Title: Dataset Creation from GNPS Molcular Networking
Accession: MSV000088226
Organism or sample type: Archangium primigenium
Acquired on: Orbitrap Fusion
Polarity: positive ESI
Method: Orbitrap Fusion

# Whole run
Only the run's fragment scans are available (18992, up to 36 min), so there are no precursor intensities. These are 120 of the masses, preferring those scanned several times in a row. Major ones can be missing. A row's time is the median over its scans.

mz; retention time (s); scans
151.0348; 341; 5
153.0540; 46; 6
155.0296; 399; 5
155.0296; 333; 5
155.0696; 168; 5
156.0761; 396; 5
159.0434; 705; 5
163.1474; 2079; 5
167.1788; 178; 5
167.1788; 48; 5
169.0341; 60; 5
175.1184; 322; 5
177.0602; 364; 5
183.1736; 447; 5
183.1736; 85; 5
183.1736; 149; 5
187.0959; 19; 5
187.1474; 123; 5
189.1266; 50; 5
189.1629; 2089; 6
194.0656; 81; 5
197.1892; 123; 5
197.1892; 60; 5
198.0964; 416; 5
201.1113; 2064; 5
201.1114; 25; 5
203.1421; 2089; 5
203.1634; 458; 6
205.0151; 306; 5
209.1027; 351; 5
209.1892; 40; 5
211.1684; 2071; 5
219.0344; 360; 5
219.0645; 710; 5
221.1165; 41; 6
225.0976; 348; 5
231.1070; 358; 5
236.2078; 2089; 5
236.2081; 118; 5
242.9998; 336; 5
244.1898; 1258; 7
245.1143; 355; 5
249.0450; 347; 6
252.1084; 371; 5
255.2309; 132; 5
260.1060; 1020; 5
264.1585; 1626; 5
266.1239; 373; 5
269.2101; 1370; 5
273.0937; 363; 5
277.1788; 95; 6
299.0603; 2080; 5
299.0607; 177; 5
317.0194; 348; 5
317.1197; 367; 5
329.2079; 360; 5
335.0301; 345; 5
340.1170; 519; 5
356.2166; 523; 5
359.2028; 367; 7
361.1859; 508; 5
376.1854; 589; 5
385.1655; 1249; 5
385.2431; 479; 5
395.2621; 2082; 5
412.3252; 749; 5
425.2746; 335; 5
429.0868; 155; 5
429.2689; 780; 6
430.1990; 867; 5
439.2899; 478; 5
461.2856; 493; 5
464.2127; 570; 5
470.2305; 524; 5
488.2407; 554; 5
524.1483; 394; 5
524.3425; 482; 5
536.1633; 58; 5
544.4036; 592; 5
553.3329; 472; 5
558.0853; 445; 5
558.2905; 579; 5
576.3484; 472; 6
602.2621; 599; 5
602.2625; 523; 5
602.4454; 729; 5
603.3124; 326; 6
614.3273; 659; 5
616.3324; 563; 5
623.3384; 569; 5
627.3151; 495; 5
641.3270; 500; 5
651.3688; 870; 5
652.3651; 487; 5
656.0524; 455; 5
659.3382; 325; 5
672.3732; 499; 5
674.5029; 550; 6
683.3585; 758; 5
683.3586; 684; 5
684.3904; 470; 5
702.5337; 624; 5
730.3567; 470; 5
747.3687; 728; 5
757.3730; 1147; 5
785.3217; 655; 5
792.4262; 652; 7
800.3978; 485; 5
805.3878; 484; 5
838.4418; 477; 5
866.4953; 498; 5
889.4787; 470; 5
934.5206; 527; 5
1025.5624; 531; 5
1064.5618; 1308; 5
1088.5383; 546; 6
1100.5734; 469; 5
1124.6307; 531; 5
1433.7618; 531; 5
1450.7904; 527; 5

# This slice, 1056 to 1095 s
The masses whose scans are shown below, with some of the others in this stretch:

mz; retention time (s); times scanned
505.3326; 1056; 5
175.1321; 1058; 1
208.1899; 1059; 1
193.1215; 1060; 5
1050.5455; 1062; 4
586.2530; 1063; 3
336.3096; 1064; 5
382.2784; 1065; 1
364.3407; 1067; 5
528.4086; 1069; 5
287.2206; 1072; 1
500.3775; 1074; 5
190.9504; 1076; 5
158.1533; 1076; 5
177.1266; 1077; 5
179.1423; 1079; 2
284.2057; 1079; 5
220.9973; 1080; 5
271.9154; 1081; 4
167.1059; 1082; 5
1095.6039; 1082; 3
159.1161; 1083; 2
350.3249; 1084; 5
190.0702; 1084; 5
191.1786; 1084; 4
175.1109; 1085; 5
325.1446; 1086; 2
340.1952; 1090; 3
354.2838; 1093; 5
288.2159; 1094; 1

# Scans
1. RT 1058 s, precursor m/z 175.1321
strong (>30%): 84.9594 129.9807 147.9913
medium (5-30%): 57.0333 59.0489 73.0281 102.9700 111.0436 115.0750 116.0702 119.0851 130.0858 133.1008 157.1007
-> C9H19O3+; most likely C9H18O3 as [M+H]+. No structure assigned. Much of the strong signal is not assigned to this ion.

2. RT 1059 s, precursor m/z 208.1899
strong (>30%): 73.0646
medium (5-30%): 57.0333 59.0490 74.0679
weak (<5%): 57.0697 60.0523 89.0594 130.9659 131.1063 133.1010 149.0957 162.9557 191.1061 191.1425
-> C10H26NO3+; most likely C10H22O3 as [M+NH4]+. No structure assigned. Class: Organooxygen compounds.
Peak formulas, by exact mass: 57.0333 C3H5O+; 59.0490 C3H7O+; 73.0646 C4H9O+

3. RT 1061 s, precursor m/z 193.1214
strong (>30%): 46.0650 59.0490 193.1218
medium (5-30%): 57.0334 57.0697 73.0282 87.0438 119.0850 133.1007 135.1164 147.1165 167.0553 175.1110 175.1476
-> C12H17O2+; most likely C12H16O2 as [M+H]+. No structure assigned.
Peak formulas, by exact mass: 57.0334 C3H5O+; 57.0697 C4H9+; 59.0490 C3H7O+; 73.0282 C3H5O2+; 87.0438 C4H7O2+; 119.0850 C9H11+; 133.1007 C10H13+; 135.1164 C10H15+; 147.1165 C11H15+; 175.1110 C12H15O+; 193.1218 precursor

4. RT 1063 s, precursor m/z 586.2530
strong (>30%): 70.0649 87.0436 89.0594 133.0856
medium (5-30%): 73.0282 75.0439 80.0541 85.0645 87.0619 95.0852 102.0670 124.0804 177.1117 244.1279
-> By mass alone: 133.0856 C6H13O3+, 95.0852 C7H11+, 89.0594 C4H9O2+, 87.0436 C4H7O2+, 85.0645 C5H9O+, 75.0439 C3H7O2+, 73.0282 C3H5O2+, 70.0649 C4H8N+. Ranked ion formulas (unconfirmed): C33H36N3O7+ 0.15.

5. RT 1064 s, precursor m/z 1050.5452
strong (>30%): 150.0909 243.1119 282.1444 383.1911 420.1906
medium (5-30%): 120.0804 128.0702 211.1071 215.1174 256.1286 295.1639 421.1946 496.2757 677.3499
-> By mass alone: 150.0909 C9H12NO+, 128.0702 C6H10NO2+, 120.0804 C8H10N+.

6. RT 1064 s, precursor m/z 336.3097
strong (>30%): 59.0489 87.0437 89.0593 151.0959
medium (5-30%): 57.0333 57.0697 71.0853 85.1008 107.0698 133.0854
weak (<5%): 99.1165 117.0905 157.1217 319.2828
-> [M+NH4]+ of C18H38O4; a weak lead is Triethylene Glycol Monododecyl Ether, CCCCCCCCCCCCOCCOCCOCCO or something close to it. Class: Organooxygen compounds.
Peak formulas, by exact mass: 57.0333 C3H5O+; 57.0697 C4H9+; 59.0489 C3H7O+; 71.0853 C5H11+; 85.1008 C6H13+; 87.0437 C4H7O2+; 107.0698 C4H11O3+; 117.0905 C6H13O2+; 151.0959 C6H15O4+; 157.1217 C9H17O2+; 319.2828 C18H39O4+

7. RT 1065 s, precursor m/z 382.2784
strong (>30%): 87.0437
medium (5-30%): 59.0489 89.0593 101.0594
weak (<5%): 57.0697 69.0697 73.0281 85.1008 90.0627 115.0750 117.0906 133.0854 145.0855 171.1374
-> C18H40NO7+; most likely C18H36O7 as [M+NH4]+. No structure assigned.
Peak formulas, by exact mass: 59.0489 C3H7O+; 87.0437 C4H7O2+; 89.0593 C4H9O2+; 101.0594 C5H9O2+; 115.0750 C6H11O2+; 117.0906 C6H13O2+

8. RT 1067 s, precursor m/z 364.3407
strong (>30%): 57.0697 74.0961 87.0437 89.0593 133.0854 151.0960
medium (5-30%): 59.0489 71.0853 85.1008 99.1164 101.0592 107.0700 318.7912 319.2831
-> Tentative composition C20H46NO4+.
Peak formulas, by exact mass: 57.0697 C4H9+; 59.0489 C3H7O+; 71.0853 C5H11+; 85.1008 C6H13+; 87.0437 C4H7O2+; 99.1164 C7H15+; 101.0592 C5H9O2+; 107.0700 C4H11O3+; 151.0960 C6H15O4+; 319.2831 C18H39O4+

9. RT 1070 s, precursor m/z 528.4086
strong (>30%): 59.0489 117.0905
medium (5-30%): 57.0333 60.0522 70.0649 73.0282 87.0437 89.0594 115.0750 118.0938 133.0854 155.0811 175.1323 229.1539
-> C26H58NO9+; most likely C26H54O9 as [M+NH4]+. No structure assigned. Class: Organooxygen compounds.
Peak formulas, by exact mass: 57.0333 C3H5O+; 59.0489 C3H7O+; 73.0282 C3H5O2+; 87.0437 C4H7O2+; 89.0594 C4H9O2+; 115.0750 C6H11O2+; 117.0905 C6H13O2+; 133.0854 C6H13O3+; 175.1323 C9H19O3+
Possible structures for C26H54O9 [M+NH4]+ (probability): CCOC(C)COC(C)COC(C)COC(C)COC(C)COC(C)COC(C)COC(C)CO (0.35); CCOCC(C)OCC(C)OCC(C)OCC(C)OCC(C)OCC(C)OCC(C)OCC(C)O (0.16); none of these (0.49)

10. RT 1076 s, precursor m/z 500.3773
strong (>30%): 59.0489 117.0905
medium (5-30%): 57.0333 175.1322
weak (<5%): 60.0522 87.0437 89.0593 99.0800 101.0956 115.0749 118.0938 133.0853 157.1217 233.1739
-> [M+NH4]+ of C24H50O9: PPG (8), CC(O)COC(C)COC(C)COC(C)COC(C)COC(C)COC(C)COC(C)CO, or an isomer much like it. Class: Organooxygen compounds.
Peak formulas, by exact mass: 57.0333 C3H5O+; 59.0489 C3H7O+; 99.0800 C6H11O+; 115.0749 C6H11O2+; 117.0905 C6H13O2+; 175.1322 C9H19O3+
Possible structures for C24H50O9 [M+NH4]+ (probability): PPG (8), CC(O)COC(C)COC(C)COC(C)COC(C)COC(C)COC(C)COC(C)CO (0.36); CC(O)COC(C)COC(C)COC(C)COCC(C)OCC(C)OCC(C)OCC(C)O (0.06); none of these (0.58)

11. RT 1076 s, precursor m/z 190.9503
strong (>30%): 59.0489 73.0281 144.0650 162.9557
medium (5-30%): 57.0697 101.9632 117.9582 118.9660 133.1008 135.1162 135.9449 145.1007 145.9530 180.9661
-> Mass differences fit CO to 162.9557.

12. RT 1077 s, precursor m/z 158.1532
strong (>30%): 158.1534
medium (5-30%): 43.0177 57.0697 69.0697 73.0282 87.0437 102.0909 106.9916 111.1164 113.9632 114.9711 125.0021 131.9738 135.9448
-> C9H20NO+; most likely C9H19NO as [M+H]+. No structure assigned.

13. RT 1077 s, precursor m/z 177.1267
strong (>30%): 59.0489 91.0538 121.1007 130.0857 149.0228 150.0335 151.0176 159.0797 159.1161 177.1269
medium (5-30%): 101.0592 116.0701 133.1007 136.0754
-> C12H17O+; most likely C12H16O as [M+H]+. No structure assigned.

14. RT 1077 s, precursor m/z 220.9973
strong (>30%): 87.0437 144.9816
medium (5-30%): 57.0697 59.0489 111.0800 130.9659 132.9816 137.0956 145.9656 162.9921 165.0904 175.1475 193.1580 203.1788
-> Mass differences fit C2H5NO2 to 145.9656.

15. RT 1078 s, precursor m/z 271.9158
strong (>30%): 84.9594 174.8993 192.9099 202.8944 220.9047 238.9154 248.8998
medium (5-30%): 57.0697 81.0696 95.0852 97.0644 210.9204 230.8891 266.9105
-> By mass alone: 57.0697 C4H9+.

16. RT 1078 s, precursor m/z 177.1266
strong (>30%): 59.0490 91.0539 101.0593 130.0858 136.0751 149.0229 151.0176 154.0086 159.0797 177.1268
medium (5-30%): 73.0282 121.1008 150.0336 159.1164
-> C12H17O+; most likely C12H16O as [M+H]+. No structure assigned.

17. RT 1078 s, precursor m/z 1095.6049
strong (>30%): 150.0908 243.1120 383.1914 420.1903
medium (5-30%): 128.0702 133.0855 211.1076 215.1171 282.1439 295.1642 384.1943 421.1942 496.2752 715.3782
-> By mass alone: 150.0908 C9H12NO+, 133.0855 C6H13O3+, 128.0702 C6H10NO2+.

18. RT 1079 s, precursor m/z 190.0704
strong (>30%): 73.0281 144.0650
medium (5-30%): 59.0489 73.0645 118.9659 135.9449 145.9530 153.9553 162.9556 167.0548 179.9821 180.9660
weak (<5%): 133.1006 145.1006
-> C7H12NO5+; most likely C7H11NO5 as [M+H]+. No structure assigned.
Peak formulas, by exact mass: 59.0489 C3H7O+; 73.0281 C3H5O2+; 73.0645 C4H9O+; 144.0650 C6H10NO3+

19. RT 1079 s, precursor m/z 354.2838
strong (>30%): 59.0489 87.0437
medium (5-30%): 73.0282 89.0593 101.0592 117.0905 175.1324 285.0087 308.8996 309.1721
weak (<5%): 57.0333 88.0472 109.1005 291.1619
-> C17H40NO6+; most likely C17H36O6 as [M+NH4]+. No structure assigned. Class: Organooxygen compounds.
Peak formulas, by exact mass: 57.0333 C3H5O+; 59.0489 C3H7O+; 73.0282 C3H5O2+; 87.0437 C4H7O2+; 89.0593 C4H9O2+; 101.0592 C5H9O2+; 117.0905 C6H13O2+; 175.1324 C9H19O3+
Possible structures for C17H36O6 [M+NH4]+ (probability): CCOCC(C)OCC(C)OCC(C)OCC(C)OCC(C)O (0.10); CCOC(C)COC(C)COC(C)COC(C)COC(C)CO (0.04); none of these (0.86)

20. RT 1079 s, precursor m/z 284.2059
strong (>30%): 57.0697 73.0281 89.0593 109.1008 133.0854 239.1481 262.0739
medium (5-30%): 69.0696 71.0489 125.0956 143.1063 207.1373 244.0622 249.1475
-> Tentative composition C12H30NO6+. The call may need more than this one scan.
Peak formulas, by exact mass: 57.0697 C4H9+; 69.0696 C5H9+; 71.0489 C4H7O+; 73.0281 C3H5O2+; 89.0593 C4H9O2+; 109.1008 C8H13+; 125.0956 C8H13O+; 133.0854 C6H13O3+; 143.1063 C8H15O2+; 239.1481 C10H23O6+
Possible structures for C12H26O6 [M+NH4]+ (probability): 3,6,9,12,15-Pentaoxaheptadecan-1-ol, CCOCCOCCOCCOCCOCCO (0.29); none of these (0.71)

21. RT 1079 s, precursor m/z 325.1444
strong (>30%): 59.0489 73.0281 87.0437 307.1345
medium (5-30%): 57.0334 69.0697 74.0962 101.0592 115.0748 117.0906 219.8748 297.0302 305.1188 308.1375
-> Mass differences fit H2O to 307.1345. By mass alone: 117.0906 C6H13O2+, 115.0748 C6H11O2+, 101.0592 C5H9O2+, 87.0437 C4H7O2+, 74.0962 C4H12N+, 73.0281 C3H5O2+, 69.0697 C5H9+, 59.0489 C3H7O+, 57.0334 C3H5O+.

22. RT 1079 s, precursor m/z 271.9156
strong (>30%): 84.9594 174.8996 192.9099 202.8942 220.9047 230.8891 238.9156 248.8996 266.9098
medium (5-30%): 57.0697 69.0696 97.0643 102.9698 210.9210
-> By mass alone: 69.0696 C5H9+, 57.0697 C4H9+.

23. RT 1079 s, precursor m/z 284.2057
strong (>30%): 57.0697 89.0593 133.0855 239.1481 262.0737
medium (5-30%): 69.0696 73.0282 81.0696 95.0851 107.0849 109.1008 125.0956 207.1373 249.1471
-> Tentative composition C12H30NO6+. The call may need more than this one scan.
Peak formulas, by exact mass: 57.0697 C4H9+; 69.0696 C5H9+; 73.0282 C3H5O2+; 81.0696 C6H9+; 89.0593 C4H9O2+; 95.0851 C7H11+; 107.0849 C8H11+; 109.1008 C8H13+; 125.0956 C8H13O+; 133.0855 C6H13O3+; 239.1481 C10H23O6+
Possible structures for C12H26O6 [M+NH4]+ (probability): 3,6,9,12,15-Pentaoxaheptadecan-1-ol, CCOCCOCCOCCOCCOCCO (0.34); none of these (0.66)

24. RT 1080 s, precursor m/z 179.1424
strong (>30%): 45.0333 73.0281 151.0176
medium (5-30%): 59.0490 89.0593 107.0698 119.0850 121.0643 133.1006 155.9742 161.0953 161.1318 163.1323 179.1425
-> Tentative composition C12H19O+. The call may need more than this one scan.

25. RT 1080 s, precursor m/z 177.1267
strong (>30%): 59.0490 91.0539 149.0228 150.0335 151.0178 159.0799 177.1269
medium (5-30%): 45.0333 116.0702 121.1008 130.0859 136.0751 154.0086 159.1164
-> C12H17O+; most likely C12H16O as [M+H]+. No structure assigned.

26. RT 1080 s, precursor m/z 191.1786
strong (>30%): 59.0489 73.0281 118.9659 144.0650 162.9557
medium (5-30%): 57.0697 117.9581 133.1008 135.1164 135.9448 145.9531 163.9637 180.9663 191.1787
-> Tentative composition C14H23+. The call may need more than this one scan. Much of the strong signal is not assigned to this ion.

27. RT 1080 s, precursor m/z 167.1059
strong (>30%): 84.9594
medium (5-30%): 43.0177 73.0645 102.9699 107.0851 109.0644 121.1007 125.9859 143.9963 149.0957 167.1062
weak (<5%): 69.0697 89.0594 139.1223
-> C10H15O2+; most likely C10H14O2 as [M+H]+. No structure assigned. Much of the strong signal is not assigned to this ion.

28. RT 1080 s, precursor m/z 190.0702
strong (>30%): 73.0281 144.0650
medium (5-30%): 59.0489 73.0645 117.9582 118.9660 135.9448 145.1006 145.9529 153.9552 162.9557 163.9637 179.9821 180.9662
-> C7H12NO5+; most likely C7H11NO5 as [M+H]+. No structure assigned.
Peak formulas, by exact mass: 59.0489 C3H7O+; 73.0281 C3H5O2+; 73.0645 C4H9O+; 144.0650 C6H10NO3+

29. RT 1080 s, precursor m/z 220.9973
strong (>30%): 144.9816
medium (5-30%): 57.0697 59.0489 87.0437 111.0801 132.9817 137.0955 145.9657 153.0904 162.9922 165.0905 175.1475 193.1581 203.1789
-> Mass differences fit C2H5NO2 to 145.9657.

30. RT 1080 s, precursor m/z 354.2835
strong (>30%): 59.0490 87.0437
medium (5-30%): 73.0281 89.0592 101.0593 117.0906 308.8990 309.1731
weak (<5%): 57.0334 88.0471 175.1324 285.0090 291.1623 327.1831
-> C17H40NO6+; most likely C17H36O6 as [M+NH4]+. No structure assigned. Class: Organooxygen compounds.
Peak formulas, by exact mass: 57.0334 C3H5O+; 59.0490 C3H7O+; 73.0281 C3H5O2+; 87.0437 C4H7O2+; 89.0592 C4H9O2+; 101.0593 C5H9O2+; 117.0906 C6H13O2+
Possible structures for C17H36O6 [M+NH4]+ (probability): CCOCC(C)OCC(C)OCC(C)OCC(C)OCC(C)O (0.10); CCOC(C)COC(C)COC(C)COC(C)COC(C)CO (0.04); none of these (0.86)

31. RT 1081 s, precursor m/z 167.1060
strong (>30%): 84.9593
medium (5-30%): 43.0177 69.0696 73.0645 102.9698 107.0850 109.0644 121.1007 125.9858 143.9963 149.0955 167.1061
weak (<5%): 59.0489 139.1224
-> C10H15O2+; most likely C10H14O2 as [M+H]+. No structure assigned. Much of the strong signal is not assigned to this ion.

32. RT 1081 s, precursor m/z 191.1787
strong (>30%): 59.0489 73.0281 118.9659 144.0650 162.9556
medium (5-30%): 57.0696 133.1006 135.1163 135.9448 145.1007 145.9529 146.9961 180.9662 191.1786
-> Tentative composition C14H23+. The call may need more than this one scan. Much of the strong signal is not assigned to this ion.

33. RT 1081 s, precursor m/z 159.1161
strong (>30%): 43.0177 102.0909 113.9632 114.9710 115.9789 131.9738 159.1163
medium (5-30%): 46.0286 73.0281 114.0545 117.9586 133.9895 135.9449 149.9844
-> The ion is C12H15+. Another ion of the same compound would help confirm this. Much of the strong signal is not assigned to this ion.

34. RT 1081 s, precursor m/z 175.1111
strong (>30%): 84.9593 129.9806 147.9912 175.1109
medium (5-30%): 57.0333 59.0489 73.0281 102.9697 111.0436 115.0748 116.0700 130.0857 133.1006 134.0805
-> The ion is C12H15O+. Another ion of the same compound would help confirm this. Much of the strong signal is not assigned to this ion.

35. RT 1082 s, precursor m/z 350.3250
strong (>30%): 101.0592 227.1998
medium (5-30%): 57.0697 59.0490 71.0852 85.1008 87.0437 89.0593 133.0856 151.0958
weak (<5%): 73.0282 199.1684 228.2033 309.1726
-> C19H44NO4+; most likely C19H40O4 as [M+NH4]+. No structure assigned. Class: Organooxygen compounds.
Peak formulas, by exact mass: 57.0697 C4H9+; 59.0490 C3H7O+; 71.0852 C5H11+; 73.0282 C3H5O2+; 85.1008 C6H13+; 87.0437 C4H7O2+; 101.0592 C5H9O2+; 151.0958 C6H15O4+
Possible structures for C19H40O4 [M+NH4]+ (probability): 2-[2-(2-tridecoxyethoxy)ethoxy]ethanol, CCCCCCCCCCCCCOCCOCCOCCO (0.45); 2-[2-[2-(11-methyldodecoxy)ethoxy]ethoxy]ethanol, CC(C)CCCCCCCCCCOCCOCCOCCO (0.05); none of these (0.50)

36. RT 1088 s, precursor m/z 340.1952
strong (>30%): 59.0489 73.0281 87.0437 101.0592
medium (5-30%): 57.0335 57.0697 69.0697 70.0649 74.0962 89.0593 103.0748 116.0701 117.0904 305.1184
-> The ion is C14H30NO8+.
Peak formulas, by exact mass: 57.0335 C3H5O+; 57.0697 C4H9+; 59.0489 C3H7O+; 69.0697 C5H9+; 73.0281 C3H5O2+; 87.0437 C4H7O2+; 89.0593 C4H9O2+; 101.0592 C5H9O2+; 103.0748 C5H11O2+; 117.0904 C6H13O2+

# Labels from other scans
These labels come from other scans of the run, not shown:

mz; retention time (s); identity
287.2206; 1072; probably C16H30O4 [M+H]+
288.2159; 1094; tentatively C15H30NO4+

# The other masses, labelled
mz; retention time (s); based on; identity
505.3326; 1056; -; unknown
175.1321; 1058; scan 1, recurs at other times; probably C9H18O3 [M+H]+ (the spectrum may be mixed) (perhaps background, or a peak's tail)
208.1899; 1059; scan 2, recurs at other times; probably C10H22O3 [M+NH4]+ (perhaps background, or a peak's tail)
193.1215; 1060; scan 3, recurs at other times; probably C12H16O2 [M+H]+ (perhaps background, or a peak's tail)
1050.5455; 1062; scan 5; unknown
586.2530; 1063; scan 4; unknown
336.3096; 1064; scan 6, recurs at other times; tentatively Triethylene Glycol Monododecyl Ether or an isomer, C18H38O4 [M+NH4]+, usually a lab contaminant (perhaps background, or a peak's tail)
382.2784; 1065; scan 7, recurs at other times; probably C18H36O7 [M+NH4]+ (perhaps background, or a peak's tail)
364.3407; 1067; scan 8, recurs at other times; tentatively C20H46NO4+ (perhaps background, or a peak's tail)
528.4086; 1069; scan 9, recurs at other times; probably C26H54O9 [M+NH4]+ (perhaps background, or a peak's tail)
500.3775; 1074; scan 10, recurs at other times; PPG (8) or an isomer, C24H50O9 [M+NH4]+, usually a lab contaminant (perhaps background, or a peak's tail)
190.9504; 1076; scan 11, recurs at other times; unknown (perhaps background, or a peak's tail)
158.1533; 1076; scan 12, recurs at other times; probably C9H19NO [M+H]+ (perhaps background, or a peak's tail)
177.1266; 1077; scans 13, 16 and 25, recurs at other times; probably C12H16O [M+H]+ (perhaps background, or a peak's tail)
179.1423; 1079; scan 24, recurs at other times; tentatively C12H19O+ (perhaps background, or a peak's tail)
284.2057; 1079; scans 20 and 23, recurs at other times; tentatively C12H30NO6+ (perhaps background, or a peak's tail)
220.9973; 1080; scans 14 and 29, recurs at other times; unknown (perhaps background, or a peak's tail)
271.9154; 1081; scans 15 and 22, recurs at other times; unknown (perhaps background, or a peak's tail)
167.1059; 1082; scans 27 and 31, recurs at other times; probably C10H14O2 [M+H]+ (the spectrum may be mixed) (perhaps background, or a peak's tail)
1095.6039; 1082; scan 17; unknown
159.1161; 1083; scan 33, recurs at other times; probably C12H15+ (the spectrum may be mixed) (perhaps background, or a peak's tail)
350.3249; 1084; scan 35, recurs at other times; probably C19H40O4 [M+NH4]+ (perhaps background, or a peak's tail)
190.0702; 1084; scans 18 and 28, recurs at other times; probably C7H11NO5 [M+H]+ (perhaps background, or a peak's tail)
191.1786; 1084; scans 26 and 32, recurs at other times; tentatively C14H23+ (the spectrum may be mixed) (perhaps background, or a peak's tail)
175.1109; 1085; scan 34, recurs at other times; probably C12H15O+ (the spectrum may be mixed) (perhaps background, or a peak's tail)
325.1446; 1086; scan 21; unknown
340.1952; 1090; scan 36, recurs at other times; C14H30NO8+ (perhaps background, or a peak's tail)
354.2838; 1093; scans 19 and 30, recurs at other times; probably C17H36O6 [M+NH4]+ (perhaps background, or a peak's tail)